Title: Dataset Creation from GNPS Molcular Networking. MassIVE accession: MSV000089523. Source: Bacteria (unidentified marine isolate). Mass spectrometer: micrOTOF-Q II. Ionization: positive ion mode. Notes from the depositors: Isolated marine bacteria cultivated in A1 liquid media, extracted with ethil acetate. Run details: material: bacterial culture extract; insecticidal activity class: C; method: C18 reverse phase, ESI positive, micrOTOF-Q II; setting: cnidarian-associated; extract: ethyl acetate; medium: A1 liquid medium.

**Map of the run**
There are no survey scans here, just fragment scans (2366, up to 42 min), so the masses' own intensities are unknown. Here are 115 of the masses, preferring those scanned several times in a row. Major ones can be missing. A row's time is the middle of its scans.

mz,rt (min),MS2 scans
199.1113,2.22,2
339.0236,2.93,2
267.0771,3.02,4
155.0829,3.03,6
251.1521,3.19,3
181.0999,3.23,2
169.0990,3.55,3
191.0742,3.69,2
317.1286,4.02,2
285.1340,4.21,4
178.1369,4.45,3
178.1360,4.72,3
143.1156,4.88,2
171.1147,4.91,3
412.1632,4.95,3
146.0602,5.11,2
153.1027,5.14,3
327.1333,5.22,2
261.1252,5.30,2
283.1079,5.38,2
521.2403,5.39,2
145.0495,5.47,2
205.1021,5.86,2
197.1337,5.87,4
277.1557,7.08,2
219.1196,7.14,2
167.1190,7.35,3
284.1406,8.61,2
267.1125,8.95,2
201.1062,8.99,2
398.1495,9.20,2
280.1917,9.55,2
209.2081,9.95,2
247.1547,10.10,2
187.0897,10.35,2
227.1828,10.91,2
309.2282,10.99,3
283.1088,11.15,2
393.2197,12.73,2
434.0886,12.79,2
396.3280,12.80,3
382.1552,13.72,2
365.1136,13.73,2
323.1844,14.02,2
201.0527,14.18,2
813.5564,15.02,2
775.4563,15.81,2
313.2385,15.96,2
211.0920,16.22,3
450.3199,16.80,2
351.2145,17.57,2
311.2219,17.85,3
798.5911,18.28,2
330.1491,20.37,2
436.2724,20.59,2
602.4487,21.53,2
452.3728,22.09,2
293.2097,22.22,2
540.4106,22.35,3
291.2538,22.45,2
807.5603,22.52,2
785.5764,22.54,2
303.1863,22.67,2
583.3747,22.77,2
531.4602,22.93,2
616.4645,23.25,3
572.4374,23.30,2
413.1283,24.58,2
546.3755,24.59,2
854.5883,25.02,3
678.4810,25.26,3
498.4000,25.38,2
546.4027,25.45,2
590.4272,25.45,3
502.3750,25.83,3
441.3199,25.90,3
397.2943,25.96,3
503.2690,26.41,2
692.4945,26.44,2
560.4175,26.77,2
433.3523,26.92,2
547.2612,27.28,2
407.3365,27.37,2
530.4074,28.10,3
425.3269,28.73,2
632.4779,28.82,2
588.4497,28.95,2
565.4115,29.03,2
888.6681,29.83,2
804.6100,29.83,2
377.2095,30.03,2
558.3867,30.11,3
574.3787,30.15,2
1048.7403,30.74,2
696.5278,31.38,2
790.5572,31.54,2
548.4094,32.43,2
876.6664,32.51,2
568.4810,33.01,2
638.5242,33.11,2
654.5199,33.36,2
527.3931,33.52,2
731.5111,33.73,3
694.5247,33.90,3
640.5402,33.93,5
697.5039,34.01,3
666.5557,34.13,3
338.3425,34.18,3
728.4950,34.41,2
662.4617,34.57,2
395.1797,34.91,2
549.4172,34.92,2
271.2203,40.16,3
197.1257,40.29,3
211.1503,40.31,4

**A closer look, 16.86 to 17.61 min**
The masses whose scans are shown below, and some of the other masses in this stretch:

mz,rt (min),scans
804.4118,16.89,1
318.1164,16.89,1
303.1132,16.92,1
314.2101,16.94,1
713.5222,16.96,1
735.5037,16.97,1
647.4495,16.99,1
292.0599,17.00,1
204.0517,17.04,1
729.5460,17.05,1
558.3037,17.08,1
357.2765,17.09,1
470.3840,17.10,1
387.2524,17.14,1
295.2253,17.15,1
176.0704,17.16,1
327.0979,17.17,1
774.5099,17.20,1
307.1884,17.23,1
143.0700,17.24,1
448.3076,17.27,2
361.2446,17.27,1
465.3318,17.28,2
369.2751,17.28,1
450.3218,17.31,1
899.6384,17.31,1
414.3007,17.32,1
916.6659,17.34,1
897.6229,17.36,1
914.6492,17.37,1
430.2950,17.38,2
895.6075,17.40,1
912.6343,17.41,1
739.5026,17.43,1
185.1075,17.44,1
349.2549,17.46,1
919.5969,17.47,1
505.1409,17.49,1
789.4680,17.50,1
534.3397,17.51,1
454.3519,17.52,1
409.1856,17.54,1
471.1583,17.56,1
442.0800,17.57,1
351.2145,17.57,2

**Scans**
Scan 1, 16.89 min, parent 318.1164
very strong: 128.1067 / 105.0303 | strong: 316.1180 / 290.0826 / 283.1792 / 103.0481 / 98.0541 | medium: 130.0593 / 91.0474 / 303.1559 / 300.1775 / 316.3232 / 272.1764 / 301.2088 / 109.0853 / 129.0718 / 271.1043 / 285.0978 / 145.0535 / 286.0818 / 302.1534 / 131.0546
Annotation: Mass differences fit C2H4 to 290.0826. By mass alone: 128.1067 C7H14NO+. No formula scored well. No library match.

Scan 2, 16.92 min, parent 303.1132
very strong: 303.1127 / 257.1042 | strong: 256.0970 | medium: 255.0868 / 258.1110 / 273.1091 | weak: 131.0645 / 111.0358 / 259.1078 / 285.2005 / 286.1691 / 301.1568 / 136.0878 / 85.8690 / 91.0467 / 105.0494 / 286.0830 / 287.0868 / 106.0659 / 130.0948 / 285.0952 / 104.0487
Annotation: Likely formula C19H14N2O2 ([M+H]+, ion C19H15N2O2+).

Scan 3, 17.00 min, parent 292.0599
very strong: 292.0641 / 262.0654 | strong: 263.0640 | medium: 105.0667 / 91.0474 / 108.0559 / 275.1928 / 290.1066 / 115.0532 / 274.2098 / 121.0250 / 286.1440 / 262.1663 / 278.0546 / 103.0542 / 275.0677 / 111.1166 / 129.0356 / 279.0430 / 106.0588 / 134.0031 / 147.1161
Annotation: By mass alone: 103.0542 C8H7+. No formula scored well. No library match.

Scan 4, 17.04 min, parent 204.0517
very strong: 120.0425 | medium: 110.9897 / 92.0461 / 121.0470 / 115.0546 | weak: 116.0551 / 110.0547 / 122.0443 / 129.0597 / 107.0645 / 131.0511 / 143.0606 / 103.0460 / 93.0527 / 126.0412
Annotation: No formula scored well. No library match.

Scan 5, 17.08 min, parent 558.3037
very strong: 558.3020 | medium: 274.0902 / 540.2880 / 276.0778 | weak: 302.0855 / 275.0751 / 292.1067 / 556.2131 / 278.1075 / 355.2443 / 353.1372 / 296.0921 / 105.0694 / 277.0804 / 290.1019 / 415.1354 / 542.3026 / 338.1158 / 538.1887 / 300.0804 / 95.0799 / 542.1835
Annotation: Mass differences fit H2O to 540.2880. By mass alone: 105.0694 C8H9+. No formula scored well. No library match.

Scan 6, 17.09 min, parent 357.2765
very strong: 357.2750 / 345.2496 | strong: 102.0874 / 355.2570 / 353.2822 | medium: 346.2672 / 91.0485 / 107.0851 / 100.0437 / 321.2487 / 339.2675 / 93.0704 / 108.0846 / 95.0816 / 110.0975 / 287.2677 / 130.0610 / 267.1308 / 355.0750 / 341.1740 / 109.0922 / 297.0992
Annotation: By mass alone: 107.0851 C8H11+, 93.0704 C7H9+. No formula scored well. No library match.

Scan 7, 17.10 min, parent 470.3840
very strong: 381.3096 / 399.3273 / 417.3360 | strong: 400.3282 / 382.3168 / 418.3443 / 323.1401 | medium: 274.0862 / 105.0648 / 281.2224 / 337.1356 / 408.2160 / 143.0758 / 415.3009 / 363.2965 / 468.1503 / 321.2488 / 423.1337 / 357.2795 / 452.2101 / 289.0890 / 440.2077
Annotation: By mass alone: 105.0648 C3H9N2O2+. No formula scored well. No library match.

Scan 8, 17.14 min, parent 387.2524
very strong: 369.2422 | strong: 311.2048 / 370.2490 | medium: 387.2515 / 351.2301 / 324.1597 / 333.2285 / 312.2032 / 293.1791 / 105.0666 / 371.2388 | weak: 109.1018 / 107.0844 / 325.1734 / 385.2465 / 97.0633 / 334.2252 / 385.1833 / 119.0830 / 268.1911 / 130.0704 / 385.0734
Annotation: Tentative composition C24H35O4+. A better scan would help confirm this. Estimated probability 0.85.
Peak assignments:
  351.2301 C24H31O2+ (loss of 2 H2O)
  369.2422 C24H33O3+ (loss of H2O)
  370.2490 C24H34O3+•
  387.2515 C24H35O4+ precursor

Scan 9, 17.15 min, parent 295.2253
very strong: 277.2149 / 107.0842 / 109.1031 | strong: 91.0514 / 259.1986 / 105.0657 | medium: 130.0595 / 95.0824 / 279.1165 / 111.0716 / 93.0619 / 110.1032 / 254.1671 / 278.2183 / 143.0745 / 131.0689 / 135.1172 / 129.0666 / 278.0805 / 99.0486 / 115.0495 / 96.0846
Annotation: By mass alone: 135.1172 C10H15+. No formula scored well. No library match.

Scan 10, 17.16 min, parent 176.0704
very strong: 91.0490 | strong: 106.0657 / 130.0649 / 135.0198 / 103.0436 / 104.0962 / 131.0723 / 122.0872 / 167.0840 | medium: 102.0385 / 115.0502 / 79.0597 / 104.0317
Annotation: Tentative composition C10H10NO2+. Some main peaks are unassigned, so the spectrum may be mixed.

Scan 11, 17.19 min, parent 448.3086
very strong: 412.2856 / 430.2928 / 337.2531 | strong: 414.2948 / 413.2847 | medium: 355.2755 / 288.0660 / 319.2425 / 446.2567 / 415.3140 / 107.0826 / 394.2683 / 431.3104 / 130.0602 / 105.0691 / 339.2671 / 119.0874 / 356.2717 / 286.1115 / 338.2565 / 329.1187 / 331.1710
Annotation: The ion is C26H42NO5+. A better scan would help confirm this.

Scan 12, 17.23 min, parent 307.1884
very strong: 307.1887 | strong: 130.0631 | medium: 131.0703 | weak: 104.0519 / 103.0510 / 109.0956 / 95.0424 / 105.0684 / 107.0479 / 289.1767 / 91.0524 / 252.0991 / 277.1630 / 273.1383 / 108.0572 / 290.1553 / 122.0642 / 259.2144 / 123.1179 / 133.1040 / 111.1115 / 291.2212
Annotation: Tentative composition C16H28NaO4+. This ion alone may not settle the call.

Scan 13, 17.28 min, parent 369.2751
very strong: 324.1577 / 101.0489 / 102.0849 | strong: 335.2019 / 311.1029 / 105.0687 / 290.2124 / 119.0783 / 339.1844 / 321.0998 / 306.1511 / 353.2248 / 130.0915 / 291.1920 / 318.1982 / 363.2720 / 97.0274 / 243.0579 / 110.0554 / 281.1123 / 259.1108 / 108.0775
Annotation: By mass alone: 105.0687 C8H9+. No formula scored well. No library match.

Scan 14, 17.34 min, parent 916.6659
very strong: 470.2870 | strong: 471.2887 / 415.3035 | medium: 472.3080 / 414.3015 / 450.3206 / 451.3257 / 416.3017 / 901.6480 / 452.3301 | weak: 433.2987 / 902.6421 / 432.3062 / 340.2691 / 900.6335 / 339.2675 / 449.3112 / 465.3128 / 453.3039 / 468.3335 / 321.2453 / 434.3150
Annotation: The ion is C52H90N3O10+. This ion alone may not settle the call. Estimated probability 0.91.
Peak assignments:
  414.3015 C29H38N2+•
  415.3035 C23H43O6+
  450.3206 C26H44NO5+
  451.3257 C23H47O8+
  472.3080 C21H46NO10+

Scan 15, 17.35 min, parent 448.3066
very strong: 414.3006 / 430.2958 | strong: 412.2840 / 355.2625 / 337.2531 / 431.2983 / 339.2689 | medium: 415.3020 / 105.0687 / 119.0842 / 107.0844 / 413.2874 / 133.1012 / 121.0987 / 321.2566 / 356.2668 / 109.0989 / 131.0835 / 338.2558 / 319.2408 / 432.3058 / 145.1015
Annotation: The ion is C26H42NO5+. Estimated probability 1.00. Class: Steroids and steroid derivatives.
Peak assignments:
  105.0687 C8H9+
  107.0844 C8H11+
  119.0842 C9H11+
  133.1012 C10H13+
  145.1015 C11H13+
  319.2408 C24H31+
  321.2566 C24H33+
  337.2531 C24H33O+
  339.2689 C24H35O+ (loss of C2H7NO4)
  355.2625 C24H35O2+ (loss of C2H7NO3)
  412.2840 C26H38NO3+ (loss of 2 H2O)
  430.2958 C26H40NO4+ (loss of H2O)

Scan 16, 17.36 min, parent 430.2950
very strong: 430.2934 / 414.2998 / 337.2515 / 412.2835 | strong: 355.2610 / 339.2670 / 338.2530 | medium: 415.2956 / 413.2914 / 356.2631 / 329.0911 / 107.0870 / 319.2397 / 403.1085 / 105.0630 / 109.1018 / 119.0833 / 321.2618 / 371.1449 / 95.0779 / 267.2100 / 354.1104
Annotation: Tentative composition C26H40NO4+. Estimated probability 0.60.
Peak assignments:
  267.2100 C20H27+ (loss of C6H13NO4)
  319.2397 C24H31+
  337.2515 C24H33O+ (loss of C2H7NO3)
  339.2670 C24H35O+ (loss of C2H5NO3)
  355.2610 C24H35O2+ (loss of C2H5NO2)
  412.2835 C26H38NO3+ (loss of H2O)
  413.2914 C26H39NO3+•
  430.2934 C26H40NO4+ precursor

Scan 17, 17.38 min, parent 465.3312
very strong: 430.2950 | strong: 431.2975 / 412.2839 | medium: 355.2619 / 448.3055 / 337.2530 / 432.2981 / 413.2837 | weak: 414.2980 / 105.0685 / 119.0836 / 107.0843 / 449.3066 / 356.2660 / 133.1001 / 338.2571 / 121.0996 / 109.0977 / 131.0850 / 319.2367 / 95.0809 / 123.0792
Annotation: Likely formula C26H41NO5 ([M+NH4]+, ion C26H45N2O5+). Estimated probability 0.98. Class: Steroids and steroid derivatives.
Peak assignments:
  337.2530 C24H33O+
  355.2619 C24H35O2+
  412.2839 C26H38NO3+ (loss of 2 H2O + NH3)
  430.2950 C26H40NO4+ (loss of H2O + NH3)
  448.3055 C26H42NO5+ (loss of NH3)

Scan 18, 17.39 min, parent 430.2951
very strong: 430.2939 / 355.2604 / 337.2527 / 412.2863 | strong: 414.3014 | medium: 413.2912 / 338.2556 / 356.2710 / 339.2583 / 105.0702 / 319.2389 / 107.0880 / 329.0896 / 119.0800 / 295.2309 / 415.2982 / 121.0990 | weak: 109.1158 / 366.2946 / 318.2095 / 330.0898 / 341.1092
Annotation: Tentative composition C26H40NO4+. This ion alone may not settle the call. Estimated probability 0.67.
Peak assignments:
  105.0702 C8H9+
  319.2389 C24H31+
  337.2527 C24H33O+ (loss of C2H7NO3)
  355.2604 C24H35O2+ (loss of C2H5NO2)
  356.2710 C24H36O2+•
  430.2939 C26H40NO4+ precursor

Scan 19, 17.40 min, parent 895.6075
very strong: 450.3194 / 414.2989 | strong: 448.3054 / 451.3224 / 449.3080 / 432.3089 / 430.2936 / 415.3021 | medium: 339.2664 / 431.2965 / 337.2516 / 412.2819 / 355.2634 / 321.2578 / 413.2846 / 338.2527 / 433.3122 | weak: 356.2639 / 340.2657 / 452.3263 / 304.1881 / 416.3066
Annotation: Tentative composition C52H83N2O10+. Estimated probability 0.64. Class: Steroids and steroid derivatives.
Peak assignments:
  321.2578 C24H33+
  337.2516 C24H33O+
  338.2527 C16H36NO6+
  339.2664 C24H35O+
  355.2634 C24H35O2+
  412.2819 C26H38NO3+
  414.2989 C26H40NO3+
  430.2936 C26H40NO4+
  431.2965 C23H43O7+
  432.3089 C26H42NO4+
  448.3054 C26H42NO5+
  449.3080 C23H45O8+
  450.3194 C26H44NO5+

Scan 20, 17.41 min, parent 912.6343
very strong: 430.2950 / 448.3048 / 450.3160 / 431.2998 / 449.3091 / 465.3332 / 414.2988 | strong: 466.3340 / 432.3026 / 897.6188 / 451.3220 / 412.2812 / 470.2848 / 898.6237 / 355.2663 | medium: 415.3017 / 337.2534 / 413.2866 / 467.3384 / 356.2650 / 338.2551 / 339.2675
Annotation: Likely formula C26H41NO5 ([2M+NH4]+, ion C52H86N3O10+). Estimated probability 0.89. Class: Steroids and steroid derivatives. This ion alone may not settle the call.
Peak assignments:
  339.2675 C24H35O+
  413.2866 C23H41O6+
  414.2988 C26H40NO3+
  430.2950 C26H40NO4+
  431.2998 C23H43O7+
  432.3026 C21H42N3O6+
  448.3048 C26H42NO5+
  449.3091 C23H45O8+
  466.3340 C23H48NO8+

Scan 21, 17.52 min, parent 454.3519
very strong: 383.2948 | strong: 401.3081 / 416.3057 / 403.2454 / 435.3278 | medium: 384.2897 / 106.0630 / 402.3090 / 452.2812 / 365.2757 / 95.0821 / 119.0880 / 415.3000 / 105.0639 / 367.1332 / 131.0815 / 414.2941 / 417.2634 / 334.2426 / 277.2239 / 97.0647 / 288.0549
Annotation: By mass alone: 97.0647 C6H9O+. No formula scored well. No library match.

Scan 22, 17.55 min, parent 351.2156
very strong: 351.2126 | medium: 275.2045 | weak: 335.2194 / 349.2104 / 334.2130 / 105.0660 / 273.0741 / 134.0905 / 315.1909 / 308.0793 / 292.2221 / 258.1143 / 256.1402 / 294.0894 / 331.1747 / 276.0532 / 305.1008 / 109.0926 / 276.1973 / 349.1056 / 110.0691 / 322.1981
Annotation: Mass differences fit 2 H2O to 315.1909. No formula scored well. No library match.

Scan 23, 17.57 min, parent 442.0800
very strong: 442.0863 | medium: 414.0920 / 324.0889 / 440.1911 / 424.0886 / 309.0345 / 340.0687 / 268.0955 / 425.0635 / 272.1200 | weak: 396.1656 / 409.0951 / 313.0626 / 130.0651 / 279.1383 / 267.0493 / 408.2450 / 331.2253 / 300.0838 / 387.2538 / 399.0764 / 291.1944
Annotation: By mass alone: 130.0651 C9H8N+. Often a marker: 130.0651 (indole methylene); isomers are possible. No formula scored well. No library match.

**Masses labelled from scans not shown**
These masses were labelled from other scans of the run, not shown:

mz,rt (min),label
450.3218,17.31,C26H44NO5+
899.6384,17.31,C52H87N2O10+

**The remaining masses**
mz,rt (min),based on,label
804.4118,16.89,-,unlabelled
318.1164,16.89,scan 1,unlabelled
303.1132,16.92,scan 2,probably C19H14N2O2 [M+H]+
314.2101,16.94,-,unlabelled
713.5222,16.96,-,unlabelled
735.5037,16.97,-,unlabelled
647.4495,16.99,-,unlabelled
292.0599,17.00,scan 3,unlabelled
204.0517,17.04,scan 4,unlabelled
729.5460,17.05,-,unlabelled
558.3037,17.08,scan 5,unlabelled
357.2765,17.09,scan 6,unlabelled
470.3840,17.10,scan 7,unlabelled
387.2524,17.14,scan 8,tentatively C24H35O4+
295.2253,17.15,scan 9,unlabelled
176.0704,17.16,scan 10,tentatively C10H10NO2+ (the spectrum may be mixed)
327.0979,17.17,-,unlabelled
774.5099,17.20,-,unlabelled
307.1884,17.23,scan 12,tentatively C16H28NaO4+
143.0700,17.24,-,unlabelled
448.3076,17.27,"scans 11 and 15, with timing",probably [M+H]+ of the molecule that gives 465.3318 (C26H41NO5)
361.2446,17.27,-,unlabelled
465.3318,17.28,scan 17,probably C26H41NO5 [M+NH4]+
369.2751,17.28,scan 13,unlabelled
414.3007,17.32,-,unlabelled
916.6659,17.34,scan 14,probably C52H90N3O10+
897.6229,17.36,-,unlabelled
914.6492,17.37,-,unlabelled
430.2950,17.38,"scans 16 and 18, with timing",probably [M+H-H2O]+ of the molecule that gives 912.6343 (C26H41NO5)
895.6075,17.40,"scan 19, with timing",probably [2M+H]+ of the molecule that gives 912.6343 (C26H41NO5)
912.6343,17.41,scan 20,probably C26H41NO5 [2M+NH4]+
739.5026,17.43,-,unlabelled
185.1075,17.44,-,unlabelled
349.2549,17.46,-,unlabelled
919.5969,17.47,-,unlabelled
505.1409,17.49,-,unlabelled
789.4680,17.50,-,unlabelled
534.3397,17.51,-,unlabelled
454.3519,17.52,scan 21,unlabelled
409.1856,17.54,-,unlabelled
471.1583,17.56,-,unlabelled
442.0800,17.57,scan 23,unlabelled
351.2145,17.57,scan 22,unlabelled

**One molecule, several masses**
- At 17.28 min, 2 masses probably come from one molecule, C26H41NO5: 465.3318 [M+NH4]+ and 448.3076 [M+H]+.
- At 17.41 min, 3 masses probably come from one molecule, C26H41NO5: 912.6343 [2M+NH4]+, 430.2950 [M+H-H2O]+ and 895.6075 [2M+H]+.